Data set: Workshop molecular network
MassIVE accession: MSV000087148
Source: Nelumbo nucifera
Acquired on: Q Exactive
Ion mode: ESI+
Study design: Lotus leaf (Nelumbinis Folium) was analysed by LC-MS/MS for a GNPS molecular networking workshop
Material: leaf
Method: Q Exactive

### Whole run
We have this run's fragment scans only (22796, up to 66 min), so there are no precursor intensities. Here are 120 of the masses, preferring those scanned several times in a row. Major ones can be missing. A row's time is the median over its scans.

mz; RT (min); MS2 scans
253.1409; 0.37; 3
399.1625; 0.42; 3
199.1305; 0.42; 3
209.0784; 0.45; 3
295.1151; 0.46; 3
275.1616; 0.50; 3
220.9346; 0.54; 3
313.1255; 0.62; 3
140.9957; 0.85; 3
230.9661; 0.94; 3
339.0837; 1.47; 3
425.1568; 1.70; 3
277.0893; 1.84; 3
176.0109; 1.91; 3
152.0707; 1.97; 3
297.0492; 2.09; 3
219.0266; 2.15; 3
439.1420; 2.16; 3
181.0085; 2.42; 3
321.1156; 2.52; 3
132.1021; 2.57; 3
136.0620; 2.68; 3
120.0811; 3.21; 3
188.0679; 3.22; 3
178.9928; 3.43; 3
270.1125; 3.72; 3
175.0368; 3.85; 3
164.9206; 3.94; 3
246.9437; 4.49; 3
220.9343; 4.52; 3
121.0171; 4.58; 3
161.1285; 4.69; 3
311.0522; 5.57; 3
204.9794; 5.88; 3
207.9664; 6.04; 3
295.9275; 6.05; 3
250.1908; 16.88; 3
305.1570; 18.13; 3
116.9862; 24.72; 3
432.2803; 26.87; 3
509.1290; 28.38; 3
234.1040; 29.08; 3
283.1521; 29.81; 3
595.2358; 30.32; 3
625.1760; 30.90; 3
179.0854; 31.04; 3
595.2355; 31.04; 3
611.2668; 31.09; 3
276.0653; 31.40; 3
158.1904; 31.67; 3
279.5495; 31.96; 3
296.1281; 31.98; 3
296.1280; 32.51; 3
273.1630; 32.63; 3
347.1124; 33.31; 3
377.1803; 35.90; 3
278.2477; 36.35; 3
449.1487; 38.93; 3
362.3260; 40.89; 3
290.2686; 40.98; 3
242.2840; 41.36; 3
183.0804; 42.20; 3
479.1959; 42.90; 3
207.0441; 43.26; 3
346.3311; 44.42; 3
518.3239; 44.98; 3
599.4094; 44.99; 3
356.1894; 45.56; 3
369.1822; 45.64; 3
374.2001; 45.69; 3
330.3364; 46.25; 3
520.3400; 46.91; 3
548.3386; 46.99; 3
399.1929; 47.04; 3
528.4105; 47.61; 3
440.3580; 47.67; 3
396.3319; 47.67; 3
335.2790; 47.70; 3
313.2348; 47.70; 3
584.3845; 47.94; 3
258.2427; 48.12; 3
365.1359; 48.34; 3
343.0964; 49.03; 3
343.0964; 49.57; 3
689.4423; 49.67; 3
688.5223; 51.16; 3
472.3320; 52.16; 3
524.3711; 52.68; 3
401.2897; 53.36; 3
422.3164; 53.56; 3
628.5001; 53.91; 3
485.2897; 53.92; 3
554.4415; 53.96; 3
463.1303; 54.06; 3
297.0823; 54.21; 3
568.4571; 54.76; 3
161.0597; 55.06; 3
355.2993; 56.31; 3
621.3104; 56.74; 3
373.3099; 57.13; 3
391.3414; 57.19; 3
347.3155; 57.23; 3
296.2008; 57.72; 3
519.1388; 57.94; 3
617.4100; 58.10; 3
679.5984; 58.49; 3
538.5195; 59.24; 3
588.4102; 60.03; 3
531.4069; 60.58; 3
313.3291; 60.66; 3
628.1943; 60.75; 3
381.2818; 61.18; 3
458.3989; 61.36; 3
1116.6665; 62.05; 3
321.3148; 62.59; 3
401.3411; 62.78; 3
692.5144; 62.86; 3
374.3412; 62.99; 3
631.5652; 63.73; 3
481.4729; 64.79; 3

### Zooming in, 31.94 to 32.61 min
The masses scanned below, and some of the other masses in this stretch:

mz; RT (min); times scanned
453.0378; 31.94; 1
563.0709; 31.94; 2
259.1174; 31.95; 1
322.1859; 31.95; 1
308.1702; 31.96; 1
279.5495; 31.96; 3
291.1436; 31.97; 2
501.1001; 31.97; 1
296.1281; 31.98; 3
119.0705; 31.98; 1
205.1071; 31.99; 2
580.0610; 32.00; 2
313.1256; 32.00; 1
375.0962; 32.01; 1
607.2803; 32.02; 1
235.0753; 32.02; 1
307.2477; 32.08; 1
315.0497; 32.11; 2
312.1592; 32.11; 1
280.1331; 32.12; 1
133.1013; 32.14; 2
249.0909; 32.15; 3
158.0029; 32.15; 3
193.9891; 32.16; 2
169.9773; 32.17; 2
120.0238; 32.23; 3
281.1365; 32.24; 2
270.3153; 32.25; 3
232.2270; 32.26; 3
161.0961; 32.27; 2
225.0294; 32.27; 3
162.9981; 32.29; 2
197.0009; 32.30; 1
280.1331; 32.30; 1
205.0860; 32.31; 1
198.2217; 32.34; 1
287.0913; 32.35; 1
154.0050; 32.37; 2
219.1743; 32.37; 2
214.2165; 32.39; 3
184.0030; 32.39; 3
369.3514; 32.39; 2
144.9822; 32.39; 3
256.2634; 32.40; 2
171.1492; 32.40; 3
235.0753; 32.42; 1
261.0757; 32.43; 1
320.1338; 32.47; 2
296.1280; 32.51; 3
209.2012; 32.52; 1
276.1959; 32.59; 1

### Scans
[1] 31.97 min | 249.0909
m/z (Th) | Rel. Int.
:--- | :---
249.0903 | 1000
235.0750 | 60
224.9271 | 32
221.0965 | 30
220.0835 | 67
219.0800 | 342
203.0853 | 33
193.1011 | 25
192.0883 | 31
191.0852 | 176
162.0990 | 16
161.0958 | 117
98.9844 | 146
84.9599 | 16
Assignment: Ion formula C17H13O2+; adduct and structure open. May be an in-source fragment.
Fragment ions: 249.0903: C17H13O2+ precursor; 235.0750: C16H11O2+ loss of CH2; 221.0965: C16H13O+ loss of CO; 219.0800: C16H11O+ loss of CH2O; 203.0853: C16H11+ loss of CH2O2; 193.1011: C15H13+ loss of C2O2; 191.0852: C15H11+ loss of C2H2O2

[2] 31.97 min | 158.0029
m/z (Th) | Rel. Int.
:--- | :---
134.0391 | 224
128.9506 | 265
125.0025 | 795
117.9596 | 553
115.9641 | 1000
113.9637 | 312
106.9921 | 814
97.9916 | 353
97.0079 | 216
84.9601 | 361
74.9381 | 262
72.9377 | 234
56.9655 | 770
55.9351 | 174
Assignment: Likely inorganic or metal-containing ion.

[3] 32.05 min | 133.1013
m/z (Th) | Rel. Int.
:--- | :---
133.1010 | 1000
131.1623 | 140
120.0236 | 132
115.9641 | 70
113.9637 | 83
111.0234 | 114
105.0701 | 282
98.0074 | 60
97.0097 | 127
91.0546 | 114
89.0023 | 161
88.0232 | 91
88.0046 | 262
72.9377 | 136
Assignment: Tentative composition C10H13+. May be an in-source fragment.

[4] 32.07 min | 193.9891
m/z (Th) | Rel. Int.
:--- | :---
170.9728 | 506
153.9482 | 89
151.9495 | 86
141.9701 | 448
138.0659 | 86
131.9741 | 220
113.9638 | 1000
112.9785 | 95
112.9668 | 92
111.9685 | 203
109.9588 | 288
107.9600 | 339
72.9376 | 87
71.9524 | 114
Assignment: Likely inorganic or metal-containing ion.

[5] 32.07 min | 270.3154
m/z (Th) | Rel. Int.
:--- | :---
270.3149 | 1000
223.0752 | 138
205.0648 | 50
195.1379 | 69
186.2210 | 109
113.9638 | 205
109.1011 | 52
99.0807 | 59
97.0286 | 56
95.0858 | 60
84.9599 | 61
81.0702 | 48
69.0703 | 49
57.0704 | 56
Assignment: Ion formula C18H40N+; adduct and structure open.

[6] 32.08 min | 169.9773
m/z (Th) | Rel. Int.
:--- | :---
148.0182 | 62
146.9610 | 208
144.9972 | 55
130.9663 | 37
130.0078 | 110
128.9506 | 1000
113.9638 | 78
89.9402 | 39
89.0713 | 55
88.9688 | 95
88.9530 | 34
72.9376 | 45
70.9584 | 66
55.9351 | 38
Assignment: Likely inorganic or metal-containing ion.

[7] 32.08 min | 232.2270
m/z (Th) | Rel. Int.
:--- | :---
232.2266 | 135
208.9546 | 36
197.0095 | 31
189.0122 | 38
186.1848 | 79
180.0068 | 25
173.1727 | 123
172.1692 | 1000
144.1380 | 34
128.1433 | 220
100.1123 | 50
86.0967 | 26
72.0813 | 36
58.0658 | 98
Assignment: Tentative composition C13H30NO2+. A better scan would help confirm this.
Fragment ions: 232.2266: C13H30NO2+ precursor; 186.1848: C11H24NO+ loss of C2H6O; 172.1692: C10H22NO+ loss of C3H8O; 128.1433: C8H18N+ loss of C5H12O2; 100.1123: C6H14N+ loss of C7H16O2; 58.0658: C3H8N+ loss of C10H22O2

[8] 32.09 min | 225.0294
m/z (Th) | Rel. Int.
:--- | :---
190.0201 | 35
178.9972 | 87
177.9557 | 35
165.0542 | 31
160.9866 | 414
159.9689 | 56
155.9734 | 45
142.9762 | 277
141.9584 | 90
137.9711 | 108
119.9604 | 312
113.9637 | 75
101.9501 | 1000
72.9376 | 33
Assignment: Likely inorganic or metal-containing ion.

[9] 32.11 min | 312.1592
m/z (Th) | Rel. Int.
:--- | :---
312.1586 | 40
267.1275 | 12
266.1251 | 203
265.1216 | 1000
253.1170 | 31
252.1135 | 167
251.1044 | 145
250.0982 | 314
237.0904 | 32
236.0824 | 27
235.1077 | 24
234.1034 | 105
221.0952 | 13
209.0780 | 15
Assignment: Ion formula C19H22NO3+; adduct and structure open.
Fragment ions: 312.1586: C19H22NO3+ precursor; 265.1216: C18H17O2+ loss of CH5NO; 250.0982: C17H14O2+•; 234.1034: C17H14O+•

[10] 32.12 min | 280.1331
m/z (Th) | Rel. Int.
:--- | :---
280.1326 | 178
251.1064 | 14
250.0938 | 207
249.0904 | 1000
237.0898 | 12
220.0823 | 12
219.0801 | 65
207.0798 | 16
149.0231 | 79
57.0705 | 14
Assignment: Ion formula C18H18NO2+; adduct and structure open. Class: Aporphines.
Fragment ions: 280.1326: C18H18NO2+ precursor; 249.0904: C17H13O2+ loss of CH5N; 219.0801: C16H11O+ loss of C2H7NO

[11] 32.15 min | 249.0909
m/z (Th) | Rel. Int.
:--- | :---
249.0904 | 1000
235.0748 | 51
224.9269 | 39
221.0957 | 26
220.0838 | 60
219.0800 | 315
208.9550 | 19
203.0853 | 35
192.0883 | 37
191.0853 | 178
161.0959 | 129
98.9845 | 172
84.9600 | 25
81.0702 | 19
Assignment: Ion formula C17H13O2+; adduct and structure open. May be an in-source fragment.
Fragment ions: 249.0904: C17H13O2+ precursor; 235.0748: C16H11O2+ loss of CH2; 221.0957: C16H13O+ loss of CO; 219.0800: C16H11O+ loss of CH2O; 203.0853: C16H11+ loss of CH2O2; 191.0853: C15H11+ loss of C2H2O2

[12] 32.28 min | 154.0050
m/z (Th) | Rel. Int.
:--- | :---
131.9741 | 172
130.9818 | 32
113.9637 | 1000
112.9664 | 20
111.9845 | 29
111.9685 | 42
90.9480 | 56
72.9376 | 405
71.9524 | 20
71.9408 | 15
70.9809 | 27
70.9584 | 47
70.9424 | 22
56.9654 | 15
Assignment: Likely inorganic or metal-containing ion.

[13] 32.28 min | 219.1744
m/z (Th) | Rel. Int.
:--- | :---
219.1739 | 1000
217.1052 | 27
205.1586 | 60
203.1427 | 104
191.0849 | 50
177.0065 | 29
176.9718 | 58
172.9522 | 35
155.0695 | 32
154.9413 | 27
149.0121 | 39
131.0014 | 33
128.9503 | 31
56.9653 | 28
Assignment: Ion formula C15H23O+; adduct and structure open.

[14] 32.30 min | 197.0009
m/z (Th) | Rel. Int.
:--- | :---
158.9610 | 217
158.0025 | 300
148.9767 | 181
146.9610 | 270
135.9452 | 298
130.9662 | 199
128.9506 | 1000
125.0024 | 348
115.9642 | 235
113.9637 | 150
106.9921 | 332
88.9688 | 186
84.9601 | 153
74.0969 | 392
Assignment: Likely inorganic or metal-containing ion.

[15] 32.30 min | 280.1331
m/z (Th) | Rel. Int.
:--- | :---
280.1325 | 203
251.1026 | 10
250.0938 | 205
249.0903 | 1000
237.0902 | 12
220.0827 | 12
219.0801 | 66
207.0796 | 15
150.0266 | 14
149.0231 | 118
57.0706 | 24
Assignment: Ion formula C18H18NO2+; adduct and structure open. Class: Aporphines.
Fragment ions: 280.1325: C18H18NO2+ precursor; 249.0903: C17H13O2+ loss of CH5N; 219.0801: C16H11O+ loss of C2H7NO

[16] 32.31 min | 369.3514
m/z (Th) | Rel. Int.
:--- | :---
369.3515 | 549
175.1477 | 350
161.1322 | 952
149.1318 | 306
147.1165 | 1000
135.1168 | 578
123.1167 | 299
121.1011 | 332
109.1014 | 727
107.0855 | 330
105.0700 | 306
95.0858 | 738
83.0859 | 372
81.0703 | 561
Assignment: Ion formula C27H45+; adduct and structure open.
Fragment ions: 369.3515: C27H45+ precursor; 175.1477: C13H19+ loss of C14H26; 161.1322: C12H17+; 149.1318: C11H17+; 147.1165: C11H15+; 135.1168: C10H15+; 123.1167: C9H15+; 121.1011: C9H13+; 109.1014: C8H13+; 107.0855: C8H11+; 105.0700: C8H9+; 95.0858: C7H11+; 83.0859: C6H11+; 81.0703: C6H9+

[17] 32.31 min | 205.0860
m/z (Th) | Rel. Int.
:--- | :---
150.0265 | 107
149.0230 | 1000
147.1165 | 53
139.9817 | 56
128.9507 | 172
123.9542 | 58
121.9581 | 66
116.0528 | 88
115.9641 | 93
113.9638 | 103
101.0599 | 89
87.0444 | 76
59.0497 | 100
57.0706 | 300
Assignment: Ion formula C12H13O3+; adduct and structure open.
Fragment ions: 149.0230: C8H5O3+ loss of C4H8; 101.0599: C5H9O2+ loss of C7H4O; 87.0444: C4H7O2+ loss of C8H6O; 59.0497: C3H7O+ loss of C9H6O2; 57.0706: C4H9+ loss of C8H4O3
Possible structures for C12H14O4 [M+H-H2O]+ (probability): Diethyl phthalate, CCOC(=O)c1ccccc1C(=O)OCC, p=0.25; Monobutyl phthalate, CCCCOC(=O)c1ccccc1C(=O)O, p=0.11; not listed, p=0.64

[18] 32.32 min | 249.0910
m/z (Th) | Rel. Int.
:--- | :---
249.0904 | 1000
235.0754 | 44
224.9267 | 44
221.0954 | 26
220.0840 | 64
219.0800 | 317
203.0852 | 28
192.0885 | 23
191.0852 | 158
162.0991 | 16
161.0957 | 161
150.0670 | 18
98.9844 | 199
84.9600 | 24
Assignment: Ion formula C17H13O2+; adduct and structure open. May be an in-source fragment.
Fragment ions: 249.0904: C17H13O2+ precursor; 235.0754: C16H11O2+ loss of CH2; 221.0954: C16H13O+ loss of CO; 219.0800: C16H11O+ loss of CH2O; 203.0852: C16H11+ loss of CH2O2; 191.0852: C15H11+ loss of C2H2O2

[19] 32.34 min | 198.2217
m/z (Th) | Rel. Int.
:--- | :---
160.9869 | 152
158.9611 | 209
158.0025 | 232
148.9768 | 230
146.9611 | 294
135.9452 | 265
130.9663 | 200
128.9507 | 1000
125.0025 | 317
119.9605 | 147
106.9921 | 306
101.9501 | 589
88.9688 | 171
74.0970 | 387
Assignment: Ion formula C13H28N+; adduct and structure open. May be an in-source fragment. Much of the strong signal is not assigned to this ion.

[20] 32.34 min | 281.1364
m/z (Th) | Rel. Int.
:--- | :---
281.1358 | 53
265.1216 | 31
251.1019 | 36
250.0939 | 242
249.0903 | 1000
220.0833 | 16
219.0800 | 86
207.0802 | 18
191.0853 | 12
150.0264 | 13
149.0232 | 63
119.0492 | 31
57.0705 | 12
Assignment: Ion formula C18H18NO2+; adduct and structure open. Class: Aporphines. The selected precursor is its M+1 isotope peak.

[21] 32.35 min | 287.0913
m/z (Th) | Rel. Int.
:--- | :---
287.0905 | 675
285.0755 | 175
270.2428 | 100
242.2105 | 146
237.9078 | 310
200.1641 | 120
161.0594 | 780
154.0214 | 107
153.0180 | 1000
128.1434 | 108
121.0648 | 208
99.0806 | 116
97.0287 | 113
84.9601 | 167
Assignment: Ion formula C16H15O5+; adduct and structure open.
Fragment ions: 287.0905: C16H15O5+ precursor; 161.0594: C10H9O2+ loss of C6H6O3; 153.0180: C7H5O4+ loss of C9H10O; 121.0648: C8H9O+ loss of C8H6O4; 97.0287: C5H5O2+ loss of C11H10O3
Possible structures for C16H14O5 [M+H]+ (probability): isosakuranetin, COc1ccc(C2CC(=O)c3c(O)cc(O)cc3O2)cc1, p=0.25; COc1cccc(C2CC(=O)c3c(O)cc(O)cc3O2)c1, p=0.06; Cc1ccc(C=CC(=O)c2c(O)cc(O)cc2O)cc1O, p=0.05; not listed, p=0.64

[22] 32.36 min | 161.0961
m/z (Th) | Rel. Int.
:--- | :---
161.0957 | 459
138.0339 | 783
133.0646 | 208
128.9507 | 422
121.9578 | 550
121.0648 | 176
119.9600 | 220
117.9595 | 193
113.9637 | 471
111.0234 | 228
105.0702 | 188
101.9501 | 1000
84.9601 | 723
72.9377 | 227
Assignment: Ion formula C11H13O+; adduct and structure open. May be an in-source fragment. Much of the strong signal is not assigned to this ion.

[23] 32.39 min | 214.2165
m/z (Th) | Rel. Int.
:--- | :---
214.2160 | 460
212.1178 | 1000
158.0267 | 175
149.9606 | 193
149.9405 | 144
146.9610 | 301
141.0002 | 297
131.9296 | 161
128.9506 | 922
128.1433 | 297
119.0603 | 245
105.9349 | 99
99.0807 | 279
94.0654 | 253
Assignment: Tentative composition C13H28NO+. Much of the strong signal is not assigned to this ion.

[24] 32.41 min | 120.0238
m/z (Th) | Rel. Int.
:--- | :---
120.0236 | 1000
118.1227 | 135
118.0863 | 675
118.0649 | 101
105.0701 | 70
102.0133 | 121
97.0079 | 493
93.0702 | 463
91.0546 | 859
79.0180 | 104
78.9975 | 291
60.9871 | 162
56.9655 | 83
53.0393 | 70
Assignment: Precursor loses H2O to 102.0133.

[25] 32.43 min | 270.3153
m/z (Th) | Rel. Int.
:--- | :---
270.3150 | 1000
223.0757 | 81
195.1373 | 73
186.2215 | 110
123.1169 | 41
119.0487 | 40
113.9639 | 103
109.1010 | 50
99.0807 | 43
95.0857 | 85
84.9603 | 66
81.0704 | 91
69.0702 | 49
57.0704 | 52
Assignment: Ion formula C18H40N+; adduct and structure open.

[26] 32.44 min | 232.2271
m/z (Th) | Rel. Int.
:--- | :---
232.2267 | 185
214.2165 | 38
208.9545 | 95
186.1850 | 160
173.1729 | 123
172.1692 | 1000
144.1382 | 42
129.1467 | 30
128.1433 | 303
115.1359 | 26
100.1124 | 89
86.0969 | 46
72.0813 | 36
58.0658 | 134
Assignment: Tentative composition C13H30NO2+.
Fragment ions: 232.2267: C13H30NO2+ precursor; 186.1850: C11H24NO+ loss of C2H6O; 172.1692: C10H22NO+ loss of C3H8O; 144.1382: C8H18NO+ loss of C5H12O; 128.1433: C8H18N+ loss of C5H12O2; 100.1124: C6H14N+ loss of C7H16O2; 86.0969: C5H12N+ loss of C8H18O2; 58.0658: C3H8N+ loss of C10H22O2

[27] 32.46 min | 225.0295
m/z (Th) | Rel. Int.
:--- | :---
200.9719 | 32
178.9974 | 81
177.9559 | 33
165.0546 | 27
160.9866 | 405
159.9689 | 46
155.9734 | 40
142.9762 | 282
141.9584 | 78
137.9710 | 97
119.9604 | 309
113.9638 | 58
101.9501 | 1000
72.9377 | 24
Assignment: Likely inorganic or metal-containing ion.

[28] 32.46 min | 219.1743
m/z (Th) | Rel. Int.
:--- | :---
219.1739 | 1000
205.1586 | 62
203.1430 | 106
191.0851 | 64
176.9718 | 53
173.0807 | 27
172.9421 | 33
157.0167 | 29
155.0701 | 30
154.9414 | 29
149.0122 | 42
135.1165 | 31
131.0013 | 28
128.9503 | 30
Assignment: Ion formula C15H23O+; adduct and structure open.

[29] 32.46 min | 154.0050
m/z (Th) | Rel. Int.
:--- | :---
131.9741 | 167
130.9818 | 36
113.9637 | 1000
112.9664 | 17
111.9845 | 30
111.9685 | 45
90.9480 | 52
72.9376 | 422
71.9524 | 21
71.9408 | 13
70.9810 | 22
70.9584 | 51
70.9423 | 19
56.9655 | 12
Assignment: Likely inorganic or metal-containing ion.

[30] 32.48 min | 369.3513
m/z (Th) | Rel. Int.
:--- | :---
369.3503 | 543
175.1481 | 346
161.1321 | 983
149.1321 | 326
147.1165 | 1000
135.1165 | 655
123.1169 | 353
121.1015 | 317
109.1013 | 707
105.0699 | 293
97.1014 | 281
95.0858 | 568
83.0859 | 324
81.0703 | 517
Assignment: Ion formula C27H45+; adduct and structure open.
Fragment ions: 369.3503: C27H45+ precursor; 175.1481: C13H19+ loss of C14H26; 161.1321: C12H17+; 149.1321: C11H17+; 147.1165: C11H15+; 135.1165: C10H15+; 123.1169: C9H15+; 121.1015: C9H13+; 109.1013: C8H13+; 105.0699: C8H9+; 97.1014: C7H13+; 95.0858: C7H11+; 83.0859: C6H11+; 81.0703: C6H9+

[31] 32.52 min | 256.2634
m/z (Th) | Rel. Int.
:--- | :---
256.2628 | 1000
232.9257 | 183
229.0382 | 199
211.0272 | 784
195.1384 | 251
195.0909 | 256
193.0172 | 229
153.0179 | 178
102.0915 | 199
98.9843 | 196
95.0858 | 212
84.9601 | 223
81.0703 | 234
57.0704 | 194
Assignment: Tentative composition C16H34NO+.

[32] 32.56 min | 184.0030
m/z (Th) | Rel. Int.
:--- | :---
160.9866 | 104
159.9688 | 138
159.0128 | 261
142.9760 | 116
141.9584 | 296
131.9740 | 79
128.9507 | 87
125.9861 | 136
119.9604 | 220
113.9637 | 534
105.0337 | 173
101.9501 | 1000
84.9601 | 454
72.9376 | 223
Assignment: Likely inorganic or metal-containing ion.

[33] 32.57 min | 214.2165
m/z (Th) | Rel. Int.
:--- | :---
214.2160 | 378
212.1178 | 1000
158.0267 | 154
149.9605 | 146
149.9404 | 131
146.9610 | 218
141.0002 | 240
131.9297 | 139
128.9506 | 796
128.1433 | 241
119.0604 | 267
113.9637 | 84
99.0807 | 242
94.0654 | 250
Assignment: Tentative composition C13H28NO+. Much of the strong signal is not assigned to this ion.

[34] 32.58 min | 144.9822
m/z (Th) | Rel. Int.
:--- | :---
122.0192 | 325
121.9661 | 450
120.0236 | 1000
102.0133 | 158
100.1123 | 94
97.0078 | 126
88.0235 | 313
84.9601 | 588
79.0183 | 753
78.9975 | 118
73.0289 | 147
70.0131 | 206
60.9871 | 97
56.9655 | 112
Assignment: Precursor loses C2H4O2 to 84.9601.

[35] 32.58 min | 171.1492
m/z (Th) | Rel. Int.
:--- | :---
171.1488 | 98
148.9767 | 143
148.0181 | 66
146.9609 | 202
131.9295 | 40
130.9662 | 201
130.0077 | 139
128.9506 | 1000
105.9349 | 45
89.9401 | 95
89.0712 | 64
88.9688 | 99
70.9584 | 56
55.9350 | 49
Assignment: Tentative composition C9H19N2O+. A better scan would help confirm this. Much of the strong signal is not assigned to this ion.

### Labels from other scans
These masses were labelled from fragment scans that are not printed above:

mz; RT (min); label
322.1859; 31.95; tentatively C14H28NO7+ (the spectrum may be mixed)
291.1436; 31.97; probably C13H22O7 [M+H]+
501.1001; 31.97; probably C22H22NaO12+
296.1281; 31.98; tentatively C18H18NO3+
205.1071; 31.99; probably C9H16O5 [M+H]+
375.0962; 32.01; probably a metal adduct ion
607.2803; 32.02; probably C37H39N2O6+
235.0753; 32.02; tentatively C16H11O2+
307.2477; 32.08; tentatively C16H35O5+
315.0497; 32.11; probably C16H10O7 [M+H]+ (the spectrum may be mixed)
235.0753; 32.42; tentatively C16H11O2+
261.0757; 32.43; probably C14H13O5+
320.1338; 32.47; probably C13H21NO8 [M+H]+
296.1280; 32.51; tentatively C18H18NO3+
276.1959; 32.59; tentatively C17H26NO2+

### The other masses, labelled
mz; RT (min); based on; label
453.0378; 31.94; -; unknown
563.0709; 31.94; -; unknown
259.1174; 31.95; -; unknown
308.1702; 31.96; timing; probably [M+NH4]+ of the molecule that gives 291.1436 (C13H22O7)
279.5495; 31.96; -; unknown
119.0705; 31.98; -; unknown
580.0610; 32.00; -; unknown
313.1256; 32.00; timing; probably [M+Na]+ of the molecule that gives 291.1436 (C13H22O7)
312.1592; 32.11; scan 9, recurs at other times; C19H22NO3+ (perhaps background, or a peak's tail)
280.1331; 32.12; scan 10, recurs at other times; C18H18NO2+ (perhaps background, or a peak's tail)
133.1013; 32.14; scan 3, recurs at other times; tentatively C10H13+ (perhaps background, or a peak's tail)
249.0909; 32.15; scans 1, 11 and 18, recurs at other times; C17H13O2+ (perhaps background, or a peak's tail)
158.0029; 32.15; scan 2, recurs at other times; probably an inorganic or metal-containing ion (perhaps background, or a peak's tail)
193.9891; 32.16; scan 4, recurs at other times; probably an inorganic or metal-containing ion (perhaps background, or a peak's tail)
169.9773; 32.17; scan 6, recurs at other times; probably an inorganic or metal-containing ion (perhaps background, or a peak's tail)
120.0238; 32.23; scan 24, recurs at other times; unknown (perhaps background, or a peak's tail)
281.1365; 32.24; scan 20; perhaps an isotope peak of C18H18NO2+
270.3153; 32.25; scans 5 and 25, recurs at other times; probably C18H40N+ (perhaps background, or a peak's tail)
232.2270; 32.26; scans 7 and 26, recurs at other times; tentatively C13H30NO2+ (perhaps background, or a peak's tail)
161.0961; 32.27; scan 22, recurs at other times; probably C11H13O+ (the spectrum may be mixed) (perhaps background, or a peak's tail)
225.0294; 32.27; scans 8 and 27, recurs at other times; probably an inorganic or metal-containing ion (perhaps background, or a peak's tail)
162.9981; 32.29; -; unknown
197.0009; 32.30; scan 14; probably an inorganic or metal-containing ion
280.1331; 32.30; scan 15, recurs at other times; C18H18NO2+ (perhaps background, or a peak's tail)
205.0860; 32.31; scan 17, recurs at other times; C12H13O3+ (perhaps background, or a peak's tail)
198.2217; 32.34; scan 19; probably C13H28N+ (the spectrum may be mixed)
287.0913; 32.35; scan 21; C16H15O5+
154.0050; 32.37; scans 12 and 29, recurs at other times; probably an inorganic or metal-containing ion (perhaps background, or a peak's tail)
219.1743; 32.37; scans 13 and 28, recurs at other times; probably C15H23O+ (perhaps background, or a peak's tail)
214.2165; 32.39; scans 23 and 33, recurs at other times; tentatively C13H28NO+ (the spectrum may be mixed) (perhaps background, or a peak's tail)
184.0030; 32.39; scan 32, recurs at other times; probably an inorganic or metal-containing ion (perhaps background, or a peak's tail)
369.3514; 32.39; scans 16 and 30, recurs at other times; C27H45+ (perhaps background, or a peak's tail)
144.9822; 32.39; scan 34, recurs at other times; unknown (perhaps background, or a peak's tail)
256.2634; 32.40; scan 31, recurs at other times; tentatively C16H34NO+ (perhaps background, or a peak's tail)
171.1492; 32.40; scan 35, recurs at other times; tentatively C9H19N2O+ (the spectrum may be mixed) (perhaps background, or a peak's tail)
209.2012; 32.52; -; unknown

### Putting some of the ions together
- At 31.97 min, 3 masses probably come from one molecule, C13H22O7: 291.1436 [M+H]+, 313.1256 [M+Na]+ and 308.1702 [M+NH4]+.